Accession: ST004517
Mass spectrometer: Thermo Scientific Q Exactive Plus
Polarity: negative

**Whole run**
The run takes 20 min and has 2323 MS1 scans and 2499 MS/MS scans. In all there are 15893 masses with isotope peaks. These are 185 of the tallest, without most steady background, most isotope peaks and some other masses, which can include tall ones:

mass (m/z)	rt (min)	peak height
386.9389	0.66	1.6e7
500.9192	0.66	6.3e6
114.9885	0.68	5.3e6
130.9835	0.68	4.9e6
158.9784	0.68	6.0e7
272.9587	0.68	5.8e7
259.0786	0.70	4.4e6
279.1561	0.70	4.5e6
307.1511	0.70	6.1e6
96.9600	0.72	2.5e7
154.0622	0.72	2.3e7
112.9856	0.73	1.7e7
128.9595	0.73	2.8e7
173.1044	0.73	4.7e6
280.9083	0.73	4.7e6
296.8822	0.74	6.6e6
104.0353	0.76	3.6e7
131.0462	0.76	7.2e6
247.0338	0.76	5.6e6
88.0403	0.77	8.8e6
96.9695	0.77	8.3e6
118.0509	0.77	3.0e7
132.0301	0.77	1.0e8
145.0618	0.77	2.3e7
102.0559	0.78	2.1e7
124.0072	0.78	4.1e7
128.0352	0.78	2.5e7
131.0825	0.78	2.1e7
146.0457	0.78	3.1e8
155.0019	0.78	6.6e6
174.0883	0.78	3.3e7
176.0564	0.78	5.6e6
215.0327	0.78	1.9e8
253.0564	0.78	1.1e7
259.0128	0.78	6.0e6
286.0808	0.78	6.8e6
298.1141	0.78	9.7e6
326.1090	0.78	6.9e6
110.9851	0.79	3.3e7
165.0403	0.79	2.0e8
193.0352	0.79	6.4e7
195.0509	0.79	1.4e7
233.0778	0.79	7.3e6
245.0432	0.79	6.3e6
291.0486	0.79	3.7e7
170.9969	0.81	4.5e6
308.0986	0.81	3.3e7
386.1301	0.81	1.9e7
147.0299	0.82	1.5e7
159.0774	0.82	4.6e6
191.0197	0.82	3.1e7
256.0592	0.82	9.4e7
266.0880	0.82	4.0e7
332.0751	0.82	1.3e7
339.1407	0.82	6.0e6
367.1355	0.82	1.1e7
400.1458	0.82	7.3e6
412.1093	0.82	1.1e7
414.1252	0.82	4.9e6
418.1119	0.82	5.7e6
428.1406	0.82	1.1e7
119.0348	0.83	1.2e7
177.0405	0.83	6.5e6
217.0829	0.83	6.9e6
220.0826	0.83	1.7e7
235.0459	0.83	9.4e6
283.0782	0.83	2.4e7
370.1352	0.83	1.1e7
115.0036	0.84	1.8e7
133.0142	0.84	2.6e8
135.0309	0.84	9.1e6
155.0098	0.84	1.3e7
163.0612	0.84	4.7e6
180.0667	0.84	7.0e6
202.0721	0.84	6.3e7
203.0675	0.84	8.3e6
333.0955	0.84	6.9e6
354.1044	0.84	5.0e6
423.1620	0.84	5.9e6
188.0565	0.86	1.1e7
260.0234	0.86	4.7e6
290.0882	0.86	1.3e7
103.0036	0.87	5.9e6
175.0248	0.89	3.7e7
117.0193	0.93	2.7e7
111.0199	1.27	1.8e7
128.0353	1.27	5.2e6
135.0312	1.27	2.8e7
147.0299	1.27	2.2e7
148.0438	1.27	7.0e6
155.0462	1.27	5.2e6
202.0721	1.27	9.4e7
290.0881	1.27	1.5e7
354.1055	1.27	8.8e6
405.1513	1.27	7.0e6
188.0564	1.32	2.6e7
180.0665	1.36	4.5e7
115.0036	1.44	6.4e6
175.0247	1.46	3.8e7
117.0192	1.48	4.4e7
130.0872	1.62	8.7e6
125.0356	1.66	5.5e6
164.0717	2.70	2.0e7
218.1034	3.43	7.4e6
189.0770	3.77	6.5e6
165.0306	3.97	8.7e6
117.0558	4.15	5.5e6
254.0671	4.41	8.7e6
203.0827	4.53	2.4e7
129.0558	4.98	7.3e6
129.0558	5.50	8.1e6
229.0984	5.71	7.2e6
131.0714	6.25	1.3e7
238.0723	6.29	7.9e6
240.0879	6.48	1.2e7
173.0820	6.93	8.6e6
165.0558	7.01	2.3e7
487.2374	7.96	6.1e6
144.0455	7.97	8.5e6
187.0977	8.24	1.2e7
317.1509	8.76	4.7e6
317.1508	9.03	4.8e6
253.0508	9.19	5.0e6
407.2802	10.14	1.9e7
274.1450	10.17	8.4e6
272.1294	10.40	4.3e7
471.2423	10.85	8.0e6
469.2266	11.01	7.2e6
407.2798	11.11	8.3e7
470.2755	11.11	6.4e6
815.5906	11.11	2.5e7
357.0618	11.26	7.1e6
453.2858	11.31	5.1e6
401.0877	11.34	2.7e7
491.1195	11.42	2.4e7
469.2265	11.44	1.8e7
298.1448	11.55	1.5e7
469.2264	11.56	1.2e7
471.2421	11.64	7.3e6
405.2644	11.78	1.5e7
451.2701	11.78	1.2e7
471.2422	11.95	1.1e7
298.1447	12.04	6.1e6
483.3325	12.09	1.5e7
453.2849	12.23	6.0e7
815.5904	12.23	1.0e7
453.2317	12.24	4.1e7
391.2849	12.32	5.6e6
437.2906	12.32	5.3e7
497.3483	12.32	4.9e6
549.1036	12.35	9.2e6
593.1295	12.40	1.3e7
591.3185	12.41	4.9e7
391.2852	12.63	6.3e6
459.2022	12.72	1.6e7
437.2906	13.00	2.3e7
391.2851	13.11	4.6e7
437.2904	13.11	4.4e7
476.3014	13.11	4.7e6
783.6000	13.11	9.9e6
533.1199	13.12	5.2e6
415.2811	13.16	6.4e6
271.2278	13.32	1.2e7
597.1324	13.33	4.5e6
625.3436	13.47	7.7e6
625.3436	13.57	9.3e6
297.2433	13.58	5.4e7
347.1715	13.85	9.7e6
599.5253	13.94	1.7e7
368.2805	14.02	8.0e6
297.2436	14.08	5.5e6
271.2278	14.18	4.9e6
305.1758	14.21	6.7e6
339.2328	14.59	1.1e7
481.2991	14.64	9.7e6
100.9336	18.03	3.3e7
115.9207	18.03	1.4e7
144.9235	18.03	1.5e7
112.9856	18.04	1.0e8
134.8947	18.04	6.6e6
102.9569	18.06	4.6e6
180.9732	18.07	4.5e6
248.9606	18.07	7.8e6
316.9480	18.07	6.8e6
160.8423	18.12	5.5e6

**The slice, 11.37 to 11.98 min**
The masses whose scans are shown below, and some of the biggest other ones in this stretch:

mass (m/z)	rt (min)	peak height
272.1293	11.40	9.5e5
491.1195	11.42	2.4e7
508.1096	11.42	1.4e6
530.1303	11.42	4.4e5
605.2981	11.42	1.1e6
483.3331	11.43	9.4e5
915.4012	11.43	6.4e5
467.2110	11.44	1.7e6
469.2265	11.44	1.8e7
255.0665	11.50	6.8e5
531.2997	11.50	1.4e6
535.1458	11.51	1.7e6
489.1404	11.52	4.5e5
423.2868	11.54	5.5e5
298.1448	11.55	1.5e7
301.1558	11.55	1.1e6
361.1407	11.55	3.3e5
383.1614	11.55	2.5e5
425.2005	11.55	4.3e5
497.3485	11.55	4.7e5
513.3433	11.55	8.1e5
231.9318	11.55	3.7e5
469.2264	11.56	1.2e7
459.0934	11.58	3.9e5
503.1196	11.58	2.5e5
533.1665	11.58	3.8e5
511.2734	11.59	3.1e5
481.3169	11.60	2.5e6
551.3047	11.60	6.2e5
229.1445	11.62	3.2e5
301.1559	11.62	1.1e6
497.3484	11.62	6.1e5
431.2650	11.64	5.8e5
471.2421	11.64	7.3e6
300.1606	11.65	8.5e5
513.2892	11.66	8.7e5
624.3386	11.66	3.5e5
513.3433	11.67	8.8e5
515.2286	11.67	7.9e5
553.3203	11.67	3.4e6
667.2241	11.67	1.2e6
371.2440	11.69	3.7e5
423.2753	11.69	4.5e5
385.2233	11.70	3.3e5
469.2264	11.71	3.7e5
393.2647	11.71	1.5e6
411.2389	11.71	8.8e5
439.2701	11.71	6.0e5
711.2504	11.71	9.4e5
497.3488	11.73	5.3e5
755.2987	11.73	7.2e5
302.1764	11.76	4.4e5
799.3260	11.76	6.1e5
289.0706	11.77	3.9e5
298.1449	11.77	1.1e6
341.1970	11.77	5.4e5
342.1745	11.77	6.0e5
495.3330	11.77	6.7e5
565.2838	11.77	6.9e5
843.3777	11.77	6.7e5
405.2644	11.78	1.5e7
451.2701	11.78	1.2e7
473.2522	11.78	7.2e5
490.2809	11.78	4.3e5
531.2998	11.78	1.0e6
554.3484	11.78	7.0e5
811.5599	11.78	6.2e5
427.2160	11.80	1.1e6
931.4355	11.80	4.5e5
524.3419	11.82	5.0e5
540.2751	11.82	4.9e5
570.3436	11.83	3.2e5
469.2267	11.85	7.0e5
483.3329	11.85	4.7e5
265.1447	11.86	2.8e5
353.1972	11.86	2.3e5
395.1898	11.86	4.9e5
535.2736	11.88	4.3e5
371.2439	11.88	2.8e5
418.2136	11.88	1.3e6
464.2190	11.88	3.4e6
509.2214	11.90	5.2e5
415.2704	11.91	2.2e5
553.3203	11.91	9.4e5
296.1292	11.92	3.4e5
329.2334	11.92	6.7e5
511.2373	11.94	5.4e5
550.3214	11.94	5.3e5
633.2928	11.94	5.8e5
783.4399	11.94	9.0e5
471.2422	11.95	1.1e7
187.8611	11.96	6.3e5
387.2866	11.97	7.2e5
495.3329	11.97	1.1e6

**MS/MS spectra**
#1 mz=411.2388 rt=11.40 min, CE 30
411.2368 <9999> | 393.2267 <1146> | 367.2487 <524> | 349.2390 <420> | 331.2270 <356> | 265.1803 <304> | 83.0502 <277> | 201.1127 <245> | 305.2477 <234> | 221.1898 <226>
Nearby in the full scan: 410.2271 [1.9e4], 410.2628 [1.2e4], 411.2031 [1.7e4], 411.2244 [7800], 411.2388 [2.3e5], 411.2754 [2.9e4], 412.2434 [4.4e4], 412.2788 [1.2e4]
Composition C22H35O7-; not identified further.
Assigned peaks:
83.0502 C5H7O-
201.1127 C10H17O4-
265.1803 C16H25O3-
305.2477 C20H33O2-
331.2270 C21H31O3- (CH4O4 lost)
349.2390 C21H33O4- (CH2O3 lost)
367.2487 C21H35O5- (CO2 lost)
393.2267 C22H33O6- (H2O lost)
411.2368 C22H35O7- (precursor)

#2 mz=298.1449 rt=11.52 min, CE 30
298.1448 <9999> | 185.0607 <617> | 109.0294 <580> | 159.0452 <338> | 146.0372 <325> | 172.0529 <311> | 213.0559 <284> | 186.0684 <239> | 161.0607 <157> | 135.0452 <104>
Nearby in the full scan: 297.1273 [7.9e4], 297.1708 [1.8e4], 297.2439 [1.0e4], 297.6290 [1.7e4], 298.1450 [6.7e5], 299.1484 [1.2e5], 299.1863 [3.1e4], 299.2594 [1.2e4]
Composition C18H20NO3-; not identified further.
Assigned peaks:
109.0294 C6H5O2-
135.0452 C8H7O2-
146.0372 C9H6O2-•
159.0452 C10H7O2-
161.0607 C10H9O2-
172.0529 C11H8O2-•
185.0607 C12H9O2-
186.0684 C12H10O2-•
213.0559 C13H9O3- (C5H11N lost)
298.1448 C18H20NO3- (precursor)

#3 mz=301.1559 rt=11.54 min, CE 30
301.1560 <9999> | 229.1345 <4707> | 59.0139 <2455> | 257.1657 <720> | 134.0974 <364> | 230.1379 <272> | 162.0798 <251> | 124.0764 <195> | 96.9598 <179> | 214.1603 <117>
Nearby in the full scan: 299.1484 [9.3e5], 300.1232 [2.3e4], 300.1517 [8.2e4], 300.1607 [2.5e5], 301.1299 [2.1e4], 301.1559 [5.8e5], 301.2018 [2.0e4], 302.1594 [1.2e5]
Likely formula C17H22N2O3 ([M-H]-, ion C17H21N2O3-). Class: Tetrapyrroles and derivatives.
Structure candidates for C17H22N2O3 [M-H]-, most likely first:
CCC1=C(C)C(=O)NC1=Cc1[nH]c(C)c(CCC(=O)O)c1C: 6%
CCC1=C(CC)C(=Cc2[nH]cc(CCC(=O)O)c2C)NC1=O: 4%
CCC1=C(C)C(=O)NC1=Cc1cc(C)c(CCCC(=O)O)[nH]1: 4%
not listed: 86%
Assigned peaks:
59.0139 C2H3O2-
124.0764 C7H10NO-
134.0974 C9H12N-
229.1345 C14H17N2O- (C3H4O2 lost)
257.1657 C16H21N2O- (CO2 lost)
301.1560 C17H21N2O3- (precursor)

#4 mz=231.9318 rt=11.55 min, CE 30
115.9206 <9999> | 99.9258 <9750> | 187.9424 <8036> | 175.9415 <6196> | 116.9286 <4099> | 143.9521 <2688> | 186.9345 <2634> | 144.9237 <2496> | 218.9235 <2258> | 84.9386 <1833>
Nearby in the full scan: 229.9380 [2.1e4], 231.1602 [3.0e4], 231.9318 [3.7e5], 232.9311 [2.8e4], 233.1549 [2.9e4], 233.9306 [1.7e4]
Reads as inorganic or metal-containing ion.

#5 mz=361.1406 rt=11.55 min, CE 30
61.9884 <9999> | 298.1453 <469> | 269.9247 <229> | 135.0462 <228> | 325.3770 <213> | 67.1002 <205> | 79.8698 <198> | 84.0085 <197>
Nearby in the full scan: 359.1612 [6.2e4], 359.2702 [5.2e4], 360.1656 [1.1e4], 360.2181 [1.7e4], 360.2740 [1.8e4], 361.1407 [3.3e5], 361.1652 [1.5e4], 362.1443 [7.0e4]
Tentative composition C18H21N2O6-.

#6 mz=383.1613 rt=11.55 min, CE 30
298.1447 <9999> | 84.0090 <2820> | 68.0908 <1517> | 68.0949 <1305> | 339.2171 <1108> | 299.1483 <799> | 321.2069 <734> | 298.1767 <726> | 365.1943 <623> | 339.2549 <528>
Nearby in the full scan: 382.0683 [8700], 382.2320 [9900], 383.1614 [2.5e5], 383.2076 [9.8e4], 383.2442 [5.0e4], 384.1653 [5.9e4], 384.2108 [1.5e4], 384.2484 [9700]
Tentative composition C21H23N2O5-.
Assigned peaks:
84.0090 C3H2NO2-
298.1447 C18H20NO3- (C3H3NO2 lost)

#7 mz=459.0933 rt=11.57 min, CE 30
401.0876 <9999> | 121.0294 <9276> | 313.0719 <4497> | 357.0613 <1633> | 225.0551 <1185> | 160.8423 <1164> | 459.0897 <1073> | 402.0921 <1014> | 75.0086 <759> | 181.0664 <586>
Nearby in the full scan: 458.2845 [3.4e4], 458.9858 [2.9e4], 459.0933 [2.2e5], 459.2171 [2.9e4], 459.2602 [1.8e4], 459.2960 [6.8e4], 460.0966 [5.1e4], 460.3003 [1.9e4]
Likely formula C22H20O11 ([M-H]-, ion C22H19O11-).
Assigned peaks:
75.0086 C2H3O3-
121.0294 C7H5O2-
181.0664 C13H9O-
225.0551 C14H9O3-
313.0719 C17H13O6-
357.0613 C18H13O8-
401.0876 C20H17O9- (C2H2O2 lost)
459.0897 C22H19O11- (precursor)

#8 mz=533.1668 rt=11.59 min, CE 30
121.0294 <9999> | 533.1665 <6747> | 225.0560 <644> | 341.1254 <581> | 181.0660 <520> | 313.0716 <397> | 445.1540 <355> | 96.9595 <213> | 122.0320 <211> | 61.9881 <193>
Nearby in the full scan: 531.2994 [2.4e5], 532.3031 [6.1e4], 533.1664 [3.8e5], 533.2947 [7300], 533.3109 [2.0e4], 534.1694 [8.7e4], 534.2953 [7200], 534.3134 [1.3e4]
Composition C26H29O12-; not identified further.
Assigned peaks:
121.0294 C7H5O2-
181.0660 C13H9O-
225.0560 C14H9O3-
533.1665 C26H29O12- (precursor)

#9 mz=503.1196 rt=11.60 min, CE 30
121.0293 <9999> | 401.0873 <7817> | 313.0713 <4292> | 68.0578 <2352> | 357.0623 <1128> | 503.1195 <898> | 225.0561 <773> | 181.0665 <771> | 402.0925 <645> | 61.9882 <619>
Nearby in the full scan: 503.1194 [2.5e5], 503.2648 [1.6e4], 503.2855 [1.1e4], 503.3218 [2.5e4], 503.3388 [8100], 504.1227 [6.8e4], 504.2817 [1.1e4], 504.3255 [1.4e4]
Composition C24H23O12-; not identified further.
Assigned peaks:
121.0293 C7H5O2-
181.0665 C13H9O-
225.0561 C14H9O3-
313.0713 C17H13O6-
357.0623 C18H13O8-
401.0873 C20H17O9-
503.1195 C24H23O12- (precursor)

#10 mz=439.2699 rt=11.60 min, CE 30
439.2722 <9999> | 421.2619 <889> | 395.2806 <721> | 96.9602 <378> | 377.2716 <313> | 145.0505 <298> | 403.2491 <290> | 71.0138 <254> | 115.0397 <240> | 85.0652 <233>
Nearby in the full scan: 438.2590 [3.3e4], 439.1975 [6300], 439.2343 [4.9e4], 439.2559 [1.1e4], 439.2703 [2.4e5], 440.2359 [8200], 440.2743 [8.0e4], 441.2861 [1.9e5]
Likely formula C24H40O7 ([M-H]-, ion C24H39O7-). Class: Steroids and steroid derivatives.
Structure candidates for C24H40O7 [M-H]-, most likely first:
CC(CCC(=O)O)C1CCC2C3C(O)CC4CC(O)CC(OO)C4(C)C3CC(O)C12C: 12%
CC(CCC(=O)O)C1CCC2C3C(O)C(O)C4CC(O)(O)CCC4(C)C3CC(O)C12C: 6%
not listed: 82%
Assigned peaks:
71.0138 C3H3O2-
85.0652 C5H9O-
115.0397 C5H7O3-
145.0505 C6H9O4-
395.2806 C23H39O5- (CO2 lost)
403.2491 C24H35O5- (2 H2O lost)
439.2722 C24H39O7- (precursor)

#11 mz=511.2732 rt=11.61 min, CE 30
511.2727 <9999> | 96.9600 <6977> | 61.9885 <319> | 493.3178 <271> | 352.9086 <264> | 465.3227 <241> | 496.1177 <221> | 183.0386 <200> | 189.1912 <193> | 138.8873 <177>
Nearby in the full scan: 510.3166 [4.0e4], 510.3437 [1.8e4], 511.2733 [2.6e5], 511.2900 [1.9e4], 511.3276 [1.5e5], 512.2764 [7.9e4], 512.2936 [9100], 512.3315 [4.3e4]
Likely formula C27H44O7S ([M-H]-, ion C27H43O7S-). Class: Steroids and steroid derivatives.
Structure candidates for C27H44O7S [M-H]-, most likely first:
eurysterol B sulfonic acid, CC(C)CC=CC(C)C1CCC2C1(C)CCC1C23CC(O)C2(O)CC(OS(=O)(=O)O)CCC12CO3: 15%
CC(C)C(O)C(=O)CC(C)C1CCC2C3CC(O)C4CC(OS(=O)(=O)O)CCC4(C)C3=CCC12C: 5%
not listed: 80%
Assigned peaks:
96.9600 HO4S-
511.2727 C27H43O7S- (precursor)

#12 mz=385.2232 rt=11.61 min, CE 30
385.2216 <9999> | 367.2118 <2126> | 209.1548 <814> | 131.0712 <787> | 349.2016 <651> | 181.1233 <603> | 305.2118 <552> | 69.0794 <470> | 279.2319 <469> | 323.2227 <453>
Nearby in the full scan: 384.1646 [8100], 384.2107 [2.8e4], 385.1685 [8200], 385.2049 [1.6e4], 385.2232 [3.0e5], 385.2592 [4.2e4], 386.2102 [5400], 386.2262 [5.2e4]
Tentative composition C20H33O7-.
Assigned peaks:
131.0712 C6H11O3-
181.1233 C11H17O2-
209.1548 C13H21O2-
279.2319 C18H31O2-
305.2118 C19H29O3- (CH4O4 lost)
323.2227 C19H31O4- (CH2O3 lost)
349.2016 C20H29O5- (2 H2O lost)
367.2118 C20H31O6- (H2O lost)
385.2216 C20H33O7- (precursor)

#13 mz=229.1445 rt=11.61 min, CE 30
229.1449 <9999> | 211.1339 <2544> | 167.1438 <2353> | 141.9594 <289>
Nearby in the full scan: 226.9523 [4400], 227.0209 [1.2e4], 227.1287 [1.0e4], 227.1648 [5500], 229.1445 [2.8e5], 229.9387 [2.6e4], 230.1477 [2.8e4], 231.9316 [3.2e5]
Likely formula C12H22O4 ([M-H]-, ion C12H21O4-).
Structure candidates for C12H22O4 [M-H]-, most likely first:
Dodecanedioic acid, O=C(O)CCCCCCCCCCC(=O)O: 16%
not listed: 84%
Assigned peaks:
167.1438 C11H19O- (CH2O3 lost)
211.1339 C12H19O3- (H2O lost)
229.1449 C12H21O4- (precursor)

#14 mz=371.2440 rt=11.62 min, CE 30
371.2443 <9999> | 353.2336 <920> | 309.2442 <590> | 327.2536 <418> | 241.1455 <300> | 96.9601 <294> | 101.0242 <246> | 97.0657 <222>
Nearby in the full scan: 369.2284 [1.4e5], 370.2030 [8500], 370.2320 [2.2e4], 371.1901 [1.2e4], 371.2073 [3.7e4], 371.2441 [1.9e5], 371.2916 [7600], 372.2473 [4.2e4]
Likely formula C20H36O6 ([M-H]-, ion C20H35O6-).
Assigned peaks:
97.0657 C6H9O-
101.0242 C4H5O3-
309.2442 C19H33O3- (CH2O3 lost)
327.2536 C19H35O4- (CO2 lost)
353.2336 C20H33O5- (H2O lost)
371.2443 C20H35O6- (precursor)

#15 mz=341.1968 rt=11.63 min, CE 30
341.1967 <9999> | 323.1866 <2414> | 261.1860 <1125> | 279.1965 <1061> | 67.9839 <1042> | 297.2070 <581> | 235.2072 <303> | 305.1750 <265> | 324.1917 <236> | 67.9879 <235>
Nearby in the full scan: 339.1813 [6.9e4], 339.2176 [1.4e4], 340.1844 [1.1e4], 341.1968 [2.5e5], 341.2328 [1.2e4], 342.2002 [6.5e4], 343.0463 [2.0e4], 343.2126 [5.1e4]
Likely formula C18H30O6 ([M-H]-, ion C18H29O6-).
Structure candidates for C18H30O6 [M-H]-, most likely first:
O=C(O)CCCCCC1OC1CCC1OC1CCCCCC(=O)O: 4%
4-[3,5-bis(3-carboxypropyl)cyclohexyl]butanoic acid, O=C(O)CCCC1CC(CCCC(=O)O)CC(CCCC(=O)O)C1: 4%
not listed: 92%
Assigned peaks:
235.2072 C16H27O-
261.1860 C17H25O2- (CH4O4 lost)
279.1965 C17H27O3- (CH2O3 lost)
297.2070 C17H29O4- (CO2 lost)
305.1750 C18H25O4- (2 H2O lost)
323.1866 C18H27O5- (H2O lost)
341.1967 C18H29O6- (precursor)

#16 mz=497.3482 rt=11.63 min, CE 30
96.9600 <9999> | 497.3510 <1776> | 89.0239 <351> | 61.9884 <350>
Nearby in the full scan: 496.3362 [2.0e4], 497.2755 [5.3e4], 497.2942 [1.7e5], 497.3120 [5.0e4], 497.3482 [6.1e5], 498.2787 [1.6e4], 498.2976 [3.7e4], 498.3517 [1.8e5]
Tentative composition C28H49O7-. This scan alone may not settle the call.

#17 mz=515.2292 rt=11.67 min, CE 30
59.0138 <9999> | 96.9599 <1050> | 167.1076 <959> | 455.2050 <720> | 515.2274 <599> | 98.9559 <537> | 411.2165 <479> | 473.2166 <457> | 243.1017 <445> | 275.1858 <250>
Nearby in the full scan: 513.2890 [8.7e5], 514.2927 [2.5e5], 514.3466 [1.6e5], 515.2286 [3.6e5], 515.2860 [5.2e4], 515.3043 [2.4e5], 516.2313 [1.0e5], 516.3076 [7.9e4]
Composition C28H35O9-; not identified further.
Assigned peaks:
59.0138 C2H3O2-
167.1076 C10H15O2-
243.1017 C15H15O3-
411.2165 C25H31O5-
473.2166 C26H33O8- (C2H2O lost)
515.2274 C28H35O9- (precursor)

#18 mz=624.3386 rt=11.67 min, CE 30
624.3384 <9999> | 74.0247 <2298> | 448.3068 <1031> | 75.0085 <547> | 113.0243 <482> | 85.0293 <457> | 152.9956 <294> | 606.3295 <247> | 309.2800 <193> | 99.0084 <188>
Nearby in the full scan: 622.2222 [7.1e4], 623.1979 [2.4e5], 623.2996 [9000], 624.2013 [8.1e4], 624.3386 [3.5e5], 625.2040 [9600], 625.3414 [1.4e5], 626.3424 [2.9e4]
Likely formula C32H51NO11 ([M-H]-, ion C32H50NO11-). Class: Steroids and steroid derivatives.
Structure candidates for C32H51NO11 [M-H]-, most likely first:
Glycochenodeoxycholic acid 3-glucuronide, CC(CCC(=O)NCC(=O)O)C1CCC2C3C(O)CC4CC(OC5OC(C(=O)O)C(O)C(O)C5O)CCC4(C)C3CCC12C: 18%
CC(CCC(=O)NCC(=O)O)C1CCC2C3CCC4CC(OC5OC(C(=O)O)C(O)C(O)C5O)CCC4(C)C3CC(O)C12C (in silico): 4%
not listed: 78%
Assigned peaks:
74.0247 C2H4NO2-
75.0085 C2H3O3-
85.0293 C4H5O2-
99.0084 C4H3O3-
113.0243 C5H5O3-
309.2800 C20H37O2-
448.3068 C26H42NO5-
606.3295 C32H48NO10- (H2O lost)
624.3384 C32H50NO11- (precursor)

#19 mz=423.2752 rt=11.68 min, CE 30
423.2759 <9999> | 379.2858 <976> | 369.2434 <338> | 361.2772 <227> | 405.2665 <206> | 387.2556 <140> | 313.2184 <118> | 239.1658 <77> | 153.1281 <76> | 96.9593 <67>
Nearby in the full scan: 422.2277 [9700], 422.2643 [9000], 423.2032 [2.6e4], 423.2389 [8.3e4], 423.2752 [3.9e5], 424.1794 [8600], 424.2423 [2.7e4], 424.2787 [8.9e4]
Composition C24H39O6-; not identified further. Class: Steroids and steroid derivatives.
Assigned peaks:
153.1281 C10H17O-
239.1658 C14H23O3-
369.2434 C24H33O3- (3 H2O lost)
379.2858 C23H39O4- (CO2 lost)
423.2759 C24H39O6- (precursor)

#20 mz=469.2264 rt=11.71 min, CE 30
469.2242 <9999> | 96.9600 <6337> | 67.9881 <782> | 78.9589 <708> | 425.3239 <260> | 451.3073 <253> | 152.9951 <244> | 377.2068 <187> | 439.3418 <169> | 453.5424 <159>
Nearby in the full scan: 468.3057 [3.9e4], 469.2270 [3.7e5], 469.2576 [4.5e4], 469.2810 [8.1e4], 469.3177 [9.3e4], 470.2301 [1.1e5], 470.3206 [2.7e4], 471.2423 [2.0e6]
Likely formula C24H38O7S ([M-H]-, ion C24H37O7S-). Class: Steroids and steroid derivatives. This scan alone may not settle the call.
Assigned peaks:
96.9600 HO4S-
469.2242 C24H37O7S- (precursor)

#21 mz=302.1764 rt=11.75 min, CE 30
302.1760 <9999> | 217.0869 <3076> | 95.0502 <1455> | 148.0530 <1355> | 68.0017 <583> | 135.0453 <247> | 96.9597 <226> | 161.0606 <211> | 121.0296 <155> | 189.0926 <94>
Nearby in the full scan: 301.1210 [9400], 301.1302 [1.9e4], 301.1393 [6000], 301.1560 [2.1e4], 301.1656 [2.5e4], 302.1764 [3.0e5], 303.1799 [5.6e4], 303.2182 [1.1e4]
Tentative composition C18H24NO3-.
Assigned peaks:
95.0502 C6H7O-
121.0296 C7H5O2-
135.0453 C8H7O2-
148.0530 C9H8O2-•
161.0606 C10H9O2-
217.0869 C13H13O3- (C5H11N lost)
302.1760 C18H24NO3- (precursor)

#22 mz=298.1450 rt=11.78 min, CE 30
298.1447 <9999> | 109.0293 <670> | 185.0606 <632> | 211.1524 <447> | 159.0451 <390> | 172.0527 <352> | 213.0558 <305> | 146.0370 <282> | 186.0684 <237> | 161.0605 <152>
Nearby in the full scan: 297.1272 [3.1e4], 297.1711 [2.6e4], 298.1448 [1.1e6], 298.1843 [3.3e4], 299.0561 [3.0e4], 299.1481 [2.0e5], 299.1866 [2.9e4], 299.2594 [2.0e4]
Tentatively O=C(C=CC=CC=Cc1ccc(O)c(O)c1)N1CCCCC1 (C18H21NO3, [M-H]-).
Structure candidates for C18H21NO3 [M-H]-, most likely first:
O=C(C=CC=CC=Cc1ccc(O)c(O)c1)N1CCCCC1: 52%
not listed: 48%
Assigned peaks:
109.0293 C6H5O2-
146.0370 C9H6O2-•
159.0451 C10H7O2-
161.0605 C10H9O2-
172.0527 C11H8O2-•
185.0606 C12H9O2-
186.0684 C12H10O2-•
213.0558 C13H9O3- (C5H11N lost)
298.1447 C18H20NO3- (precursor)

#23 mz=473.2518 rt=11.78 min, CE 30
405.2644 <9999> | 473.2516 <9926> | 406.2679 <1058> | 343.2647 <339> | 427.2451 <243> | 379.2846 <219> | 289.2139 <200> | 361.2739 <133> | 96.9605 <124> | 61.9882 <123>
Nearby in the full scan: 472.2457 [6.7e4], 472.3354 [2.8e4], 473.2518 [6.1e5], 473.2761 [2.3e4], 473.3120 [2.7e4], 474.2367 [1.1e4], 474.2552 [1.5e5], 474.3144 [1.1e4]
Composition C25H38NaO7-; not identified further. This ion alone may not settle the call.
Assigned peaks:
405.2644 C24H37O5- (CHNaO2 lost)
473.2516 C25H38NaO7- (precursor)

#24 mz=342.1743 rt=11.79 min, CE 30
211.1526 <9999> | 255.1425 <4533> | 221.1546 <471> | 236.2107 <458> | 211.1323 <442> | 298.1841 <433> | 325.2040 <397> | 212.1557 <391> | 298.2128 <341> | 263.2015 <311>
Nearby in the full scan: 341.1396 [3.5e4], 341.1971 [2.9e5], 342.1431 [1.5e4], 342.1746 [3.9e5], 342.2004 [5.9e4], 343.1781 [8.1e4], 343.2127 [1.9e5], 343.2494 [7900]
Likely formula C17H29NO4S ([M-H]-, ion C17H28NO4S-). Class: Carboxylic acids and derivatives.
Assigned peaks:
211.1526 C13H23S-
221.1546 C14H21O2-
255.1425 C14H23O2S- (C3H5NO2 lost)
298.1841 C16H28NO2S- (CO2 lost)

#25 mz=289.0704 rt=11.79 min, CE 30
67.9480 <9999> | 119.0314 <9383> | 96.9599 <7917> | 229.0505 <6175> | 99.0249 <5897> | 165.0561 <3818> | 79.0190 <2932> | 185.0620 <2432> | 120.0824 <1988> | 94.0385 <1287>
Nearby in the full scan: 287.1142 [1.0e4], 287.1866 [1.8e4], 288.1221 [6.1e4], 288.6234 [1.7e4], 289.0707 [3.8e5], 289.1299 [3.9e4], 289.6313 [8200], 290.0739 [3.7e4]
Unassigned.

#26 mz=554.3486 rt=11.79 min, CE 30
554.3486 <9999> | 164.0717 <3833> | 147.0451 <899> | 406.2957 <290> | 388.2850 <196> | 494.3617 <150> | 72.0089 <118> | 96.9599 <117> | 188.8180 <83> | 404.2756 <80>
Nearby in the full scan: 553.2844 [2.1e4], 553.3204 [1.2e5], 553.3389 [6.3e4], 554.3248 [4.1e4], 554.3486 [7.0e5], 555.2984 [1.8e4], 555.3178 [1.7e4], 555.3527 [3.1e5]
[M-H]- of C33H49NO6; probably Phe-CA, CC(CCC(=O)NC(Cc1ccccc1)C(=O)O)C1CCC2C3C(O)CC4CC(O)CCC4(C)C3CC(O)C12C or a near isomer. Class: Steroids and steroid derivatives.
Assigned peaks:
147.0451 C9H7O2-
164.0717 C9H10NO2-
388.2850 C24H38NO3-
406.2957 C24H40NO4-
554.3486 C33H48NO6- (precursor)

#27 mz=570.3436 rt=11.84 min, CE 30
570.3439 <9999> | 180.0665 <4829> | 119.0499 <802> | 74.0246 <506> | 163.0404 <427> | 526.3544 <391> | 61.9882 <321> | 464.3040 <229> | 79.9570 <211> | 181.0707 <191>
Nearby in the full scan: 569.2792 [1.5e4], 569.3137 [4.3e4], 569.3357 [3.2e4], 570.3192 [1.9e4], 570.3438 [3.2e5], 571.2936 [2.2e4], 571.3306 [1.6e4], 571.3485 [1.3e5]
Composition C33H48NO7-; not identified further. Class: Steroids and steroid derivatives.
Assigned peaks:
74.0246 C2H4NO2-
119.0499 C8H7O-
163.0404 C9H7O3-
180.0665 C9H10NO3-
526.3544 C32H48NO5- (CO2 lost)
570.3439 C33H48NO7- (precursor)

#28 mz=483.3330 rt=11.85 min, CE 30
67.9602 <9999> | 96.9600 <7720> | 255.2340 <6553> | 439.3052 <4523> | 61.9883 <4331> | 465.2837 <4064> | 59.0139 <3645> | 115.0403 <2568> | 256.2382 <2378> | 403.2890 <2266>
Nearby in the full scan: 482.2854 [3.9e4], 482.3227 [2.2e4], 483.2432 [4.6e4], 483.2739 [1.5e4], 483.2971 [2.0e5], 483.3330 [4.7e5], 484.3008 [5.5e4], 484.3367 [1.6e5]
Tentative composition C27H47O7-. This scan alone may not settle the call.

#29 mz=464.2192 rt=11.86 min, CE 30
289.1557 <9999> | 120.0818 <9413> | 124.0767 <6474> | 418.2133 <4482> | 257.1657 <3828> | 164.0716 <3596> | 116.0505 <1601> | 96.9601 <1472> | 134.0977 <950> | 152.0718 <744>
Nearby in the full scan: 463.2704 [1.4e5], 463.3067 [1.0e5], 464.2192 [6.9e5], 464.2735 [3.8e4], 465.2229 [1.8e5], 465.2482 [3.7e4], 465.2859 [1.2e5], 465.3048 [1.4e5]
Composition C26H30N3O5-; not identified further.
Assigned peaks:
116.0505 C8H6N-
120.0818 C8H10N-
124.0767 C7H10NO-
134.0977 C9H12N-
152.0718 C8H10NO2-
164.0716 C9H10NO2-
257.1657 C16H21N2O-
289.1557 C16H21N2O3-
418.2133 C25H28N3O3- (CH2O2 lost)

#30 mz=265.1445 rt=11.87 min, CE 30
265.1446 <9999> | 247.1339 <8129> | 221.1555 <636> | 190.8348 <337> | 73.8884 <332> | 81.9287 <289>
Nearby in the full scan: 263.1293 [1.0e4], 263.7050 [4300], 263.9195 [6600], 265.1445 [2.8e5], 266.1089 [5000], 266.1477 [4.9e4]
Likely formula C15H22O4 ([M-H]-, ion C15H21O4-).
Structure candidates for C15H22O4 [M-H]-, most likely first:
Alkhanol, CC1=C2C3OC(=O)C(C)C3CCC2(C)C(O)CC1O: 13%
CC1=C2C3OC(=O)C(C)C3(O)CCC2(C)CCC1O: 5%
1alpha,7alpha-dihydroxyconfertifolin, CC1(C)CCC(O)C2(C)C3=C(C(=O)OC3)C(O)CC12: 4%
not listed: 78%
Assigned peaks:
247.1339 C15H19O3- (H2O lost)
265.1446 C15H21O4- (precursor)

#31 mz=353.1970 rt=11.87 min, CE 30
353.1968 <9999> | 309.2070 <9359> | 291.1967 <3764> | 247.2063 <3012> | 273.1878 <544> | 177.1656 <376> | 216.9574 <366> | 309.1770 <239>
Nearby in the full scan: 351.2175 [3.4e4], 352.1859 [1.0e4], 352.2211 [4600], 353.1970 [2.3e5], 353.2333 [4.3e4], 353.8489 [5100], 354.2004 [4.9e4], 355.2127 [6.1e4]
Composition C19H29O6-; not identified further.
Assigned peaks:
177.1656 C13H21-
247.2063 C17H27O-
291.1967 C18H27O3- (CH2O3 lost)
309.2070 C18H29O4- (CO2 lost)
353.1968 C19H29O6- (precursor)

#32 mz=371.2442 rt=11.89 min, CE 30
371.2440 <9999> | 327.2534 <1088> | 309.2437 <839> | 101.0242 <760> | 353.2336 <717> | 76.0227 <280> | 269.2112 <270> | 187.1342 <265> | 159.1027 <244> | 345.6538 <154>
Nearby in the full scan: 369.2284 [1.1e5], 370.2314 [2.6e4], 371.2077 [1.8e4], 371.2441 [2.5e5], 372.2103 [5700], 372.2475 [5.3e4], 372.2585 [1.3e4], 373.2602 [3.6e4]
Likely formula C20H36O6 ([M-H]-, ion C20H35O6-).
Assigned peaks:
101.0242 C4H5O3-
159.1027 C8H15O3-
187.1342 C10H19O3-
269.2112 C16H29O3-
309.2437 C19H33O3- (CH2O3 lost)
327.2534 C19H35O4- (CO2 lost)
353.2336 C20H33O5- (H2O lost)
371.2440 C20H35O6- (precursor)

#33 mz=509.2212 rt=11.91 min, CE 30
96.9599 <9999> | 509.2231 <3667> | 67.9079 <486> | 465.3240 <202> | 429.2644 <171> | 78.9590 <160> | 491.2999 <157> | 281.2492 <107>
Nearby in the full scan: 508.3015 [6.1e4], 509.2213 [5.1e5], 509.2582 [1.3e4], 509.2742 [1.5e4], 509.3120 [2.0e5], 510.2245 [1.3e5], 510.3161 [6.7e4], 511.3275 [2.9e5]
Tentative composition C26H37O8S-.
Assigned peaks:
96.9599 HO4S-
509.2231 C26H37O8S- (precursor)

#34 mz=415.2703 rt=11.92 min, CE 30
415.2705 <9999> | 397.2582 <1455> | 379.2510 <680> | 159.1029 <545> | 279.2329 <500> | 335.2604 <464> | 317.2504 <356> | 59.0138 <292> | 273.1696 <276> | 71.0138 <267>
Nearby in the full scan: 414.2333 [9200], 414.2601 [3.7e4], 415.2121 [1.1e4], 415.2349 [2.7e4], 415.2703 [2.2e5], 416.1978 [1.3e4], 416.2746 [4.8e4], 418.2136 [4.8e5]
Composition C22H39O7-; not identified further.
Assigned peaks:
59.0138 C2H3O2-
71.0138 C3H3O2-
159.1029 C8H15O3-
273.1696 C14H25O5-
279.2329 C18H31O2-
397.2582 C22H37O6- (H2O lost)
415.2705 C22H39O7- (precursor)

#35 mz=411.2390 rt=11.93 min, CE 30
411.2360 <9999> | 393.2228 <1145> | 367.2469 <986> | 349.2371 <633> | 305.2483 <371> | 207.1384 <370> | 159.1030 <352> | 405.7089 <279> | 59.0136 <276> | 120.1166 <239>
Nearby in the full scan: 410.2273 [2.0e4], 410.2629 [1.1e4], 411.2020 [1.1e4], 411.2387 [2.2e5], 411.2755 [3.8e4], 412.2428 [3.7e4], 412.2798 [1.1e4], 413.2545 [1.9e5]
Not annotated.

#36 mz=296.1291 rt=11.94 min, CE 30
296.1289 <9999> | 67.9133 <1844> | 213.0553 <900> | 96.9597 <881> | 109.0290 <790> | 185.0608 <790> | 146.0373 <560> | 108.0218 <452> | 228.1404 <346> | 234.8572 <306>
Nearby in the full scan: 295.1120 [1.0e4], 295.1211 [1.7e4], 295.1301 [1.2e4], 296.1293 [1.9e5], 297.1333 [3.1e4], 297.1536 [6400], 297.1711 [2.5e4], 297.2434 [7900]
Tentative composition C18H18NO3-.

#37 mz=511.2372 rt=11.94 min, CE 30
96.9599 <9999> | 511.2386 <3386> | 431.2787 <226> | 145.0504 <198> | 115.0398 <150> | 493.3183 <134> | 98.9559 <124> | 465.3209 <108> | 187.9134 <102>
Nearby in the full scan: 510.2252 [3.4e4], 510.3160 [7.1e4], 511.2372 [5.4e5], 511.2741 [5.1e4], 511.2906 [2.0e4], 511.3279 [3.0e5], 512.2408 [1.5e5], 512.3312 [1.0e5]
Tentative composition C26H39O8S-.
Assigned peaks:
96.9599 HO4S-
511.2386 C26H39O8S- (precursor)

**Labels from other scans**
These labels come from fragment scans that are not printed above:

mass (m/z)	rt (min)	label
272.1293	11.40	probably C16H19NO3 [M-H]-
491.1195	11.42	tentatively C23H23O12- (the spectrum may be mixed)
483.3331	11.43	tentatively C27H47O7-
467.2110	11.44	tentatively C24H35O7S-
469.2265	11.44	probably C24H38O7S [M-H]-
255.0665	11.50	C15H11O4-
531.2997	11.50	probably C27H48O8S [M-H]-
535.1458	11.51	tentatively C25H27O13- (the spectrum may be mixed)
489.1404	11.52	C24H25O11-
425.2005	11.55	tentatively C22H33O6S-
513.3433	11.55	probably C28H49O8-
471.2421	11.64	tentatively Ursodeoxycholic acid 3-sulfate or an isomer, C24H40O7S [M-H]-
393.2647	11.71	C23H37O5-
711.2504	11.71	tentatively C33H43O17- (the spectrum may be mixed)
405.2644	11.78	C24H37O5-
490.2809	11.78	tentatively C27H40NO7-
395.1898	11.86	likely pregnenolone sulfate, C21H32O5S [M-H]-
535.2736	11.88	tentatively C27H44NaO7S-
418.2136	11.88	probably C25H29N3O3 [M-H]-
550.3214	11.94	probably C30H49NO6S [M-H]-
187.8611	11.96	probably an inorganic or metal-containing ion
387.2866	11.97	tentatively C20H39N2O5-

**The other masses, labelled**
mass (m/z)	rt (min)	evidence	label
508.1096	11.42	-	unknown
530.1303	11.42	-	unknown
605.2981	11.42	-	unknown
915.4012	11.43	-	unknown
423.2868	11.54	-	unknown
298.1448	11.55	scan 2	C18H20NO3-
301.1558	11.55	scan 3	probably C17H22N2O3 [M-H]-
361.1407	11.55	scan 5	tentatively C18H21N2O6-
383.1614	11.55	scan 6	tentatively C21H23N2O5-
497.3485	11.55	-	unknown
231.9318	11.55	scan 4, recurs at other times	probably an inorganic or metal-containing ion (perhaps background, or a peak's tail)
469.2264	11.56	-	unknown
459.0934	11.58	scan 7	probably C22H20O11 [M-H]-
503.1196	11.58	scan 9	C24H23O12-
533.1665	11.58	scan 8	C26H29O12-
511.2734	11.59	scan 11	probably C27H44O7S [M-H]-
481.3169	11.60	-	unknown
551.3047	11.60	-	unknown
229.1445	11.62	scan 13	probably C12H22O4 [M-H]-
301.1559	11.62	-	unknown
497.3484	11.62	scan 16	tentatively C28H49O7-
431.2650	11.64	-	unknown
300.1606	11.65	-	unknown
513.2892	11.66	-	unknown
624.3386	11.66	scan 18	probably C32H51NO11 [M-H]-
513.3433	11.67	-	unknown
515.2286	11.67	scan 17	C28H35O9-
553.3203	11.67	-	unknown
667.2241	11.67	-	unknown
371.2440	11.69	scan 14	probably C20H36O6 [M-H]-
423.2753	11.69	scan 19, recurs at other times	C24H39O6- (perhaps background, or a peak's tail)
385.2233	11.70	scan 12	tentatively C20H33O7-
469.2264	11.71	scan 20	probably C24H38O7S [M-H]-
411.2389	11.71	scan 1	C22H35O7-
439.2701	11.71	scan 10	probably C24H40O7 [M-H]-
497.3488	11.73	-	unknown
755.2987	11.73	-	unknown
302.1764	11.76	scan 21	tentatively C18H24NO3-
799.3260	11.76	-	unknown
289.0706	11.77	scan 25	unknown
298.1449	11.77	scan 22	tentatively O=C(C=CC=CC=Cc1ccc(O)c(O)c1)N1CCCCC1, C18H21NO3 [M-H]-
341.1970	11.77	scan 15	probably C18H30O6 [M-H]-
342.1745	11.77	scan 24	probably C17H29NO4S [M-H]-
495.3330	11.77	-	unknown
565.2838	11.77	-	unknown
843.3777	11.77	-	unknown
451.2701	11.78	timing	probably [M+HCOO]- of the molecule that gives 405.2644 (C24H38O5)
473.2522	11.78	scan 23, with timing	probably [M-H+HCOONa]- of the molecule that gives 405.2644 (C24H38O5)
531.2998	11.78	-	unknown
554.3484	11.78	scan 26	likely Phe-CA or an isomer, C33H49NO6 [M-H]-
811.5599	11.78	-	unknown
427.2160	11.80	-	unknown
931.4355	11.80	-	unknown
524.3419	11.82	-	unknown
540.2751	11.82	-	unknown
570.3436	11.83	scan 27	C33H48NO7-
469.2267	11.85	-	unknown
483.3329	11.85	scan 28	tentatively C27H47O7-
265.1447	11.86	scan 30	probably C15H22O4 [M-H]-
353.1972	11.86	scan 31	C19H29O6-
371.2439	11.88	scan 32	probably C20H36O6 [M-H]-
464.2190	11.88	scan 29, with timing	probably [M+HCOO]- of the molecule that gives 418.2136 (C25H29N3O3)
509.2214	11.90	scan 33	tentatively C26H37O8S-
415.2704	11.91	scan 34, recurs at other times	C22H39O7- (perhaps background, or a peak's tail)
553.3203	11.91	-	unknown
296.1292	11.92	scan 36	tentatively C18H18NO3-
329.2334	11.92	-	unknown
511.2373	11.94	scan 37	tentatively C26H39O8S-
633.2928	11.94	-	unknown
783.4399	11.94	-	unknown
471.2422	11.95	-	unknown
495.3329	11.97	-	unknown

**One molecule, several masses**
- At 11.78 min, 3 masses probably come from one molecule, C24H38O5: 405.2644 [M-H]-, 451.2701 [M+HCOO]- and 473.2522 [M-H+HCOONa]-.
- At 11.88 min, 2 masses probably come from one molecule, C25H29N3O3: 418.2136 [M-H]- and 464.2190 [M+HCOO]-.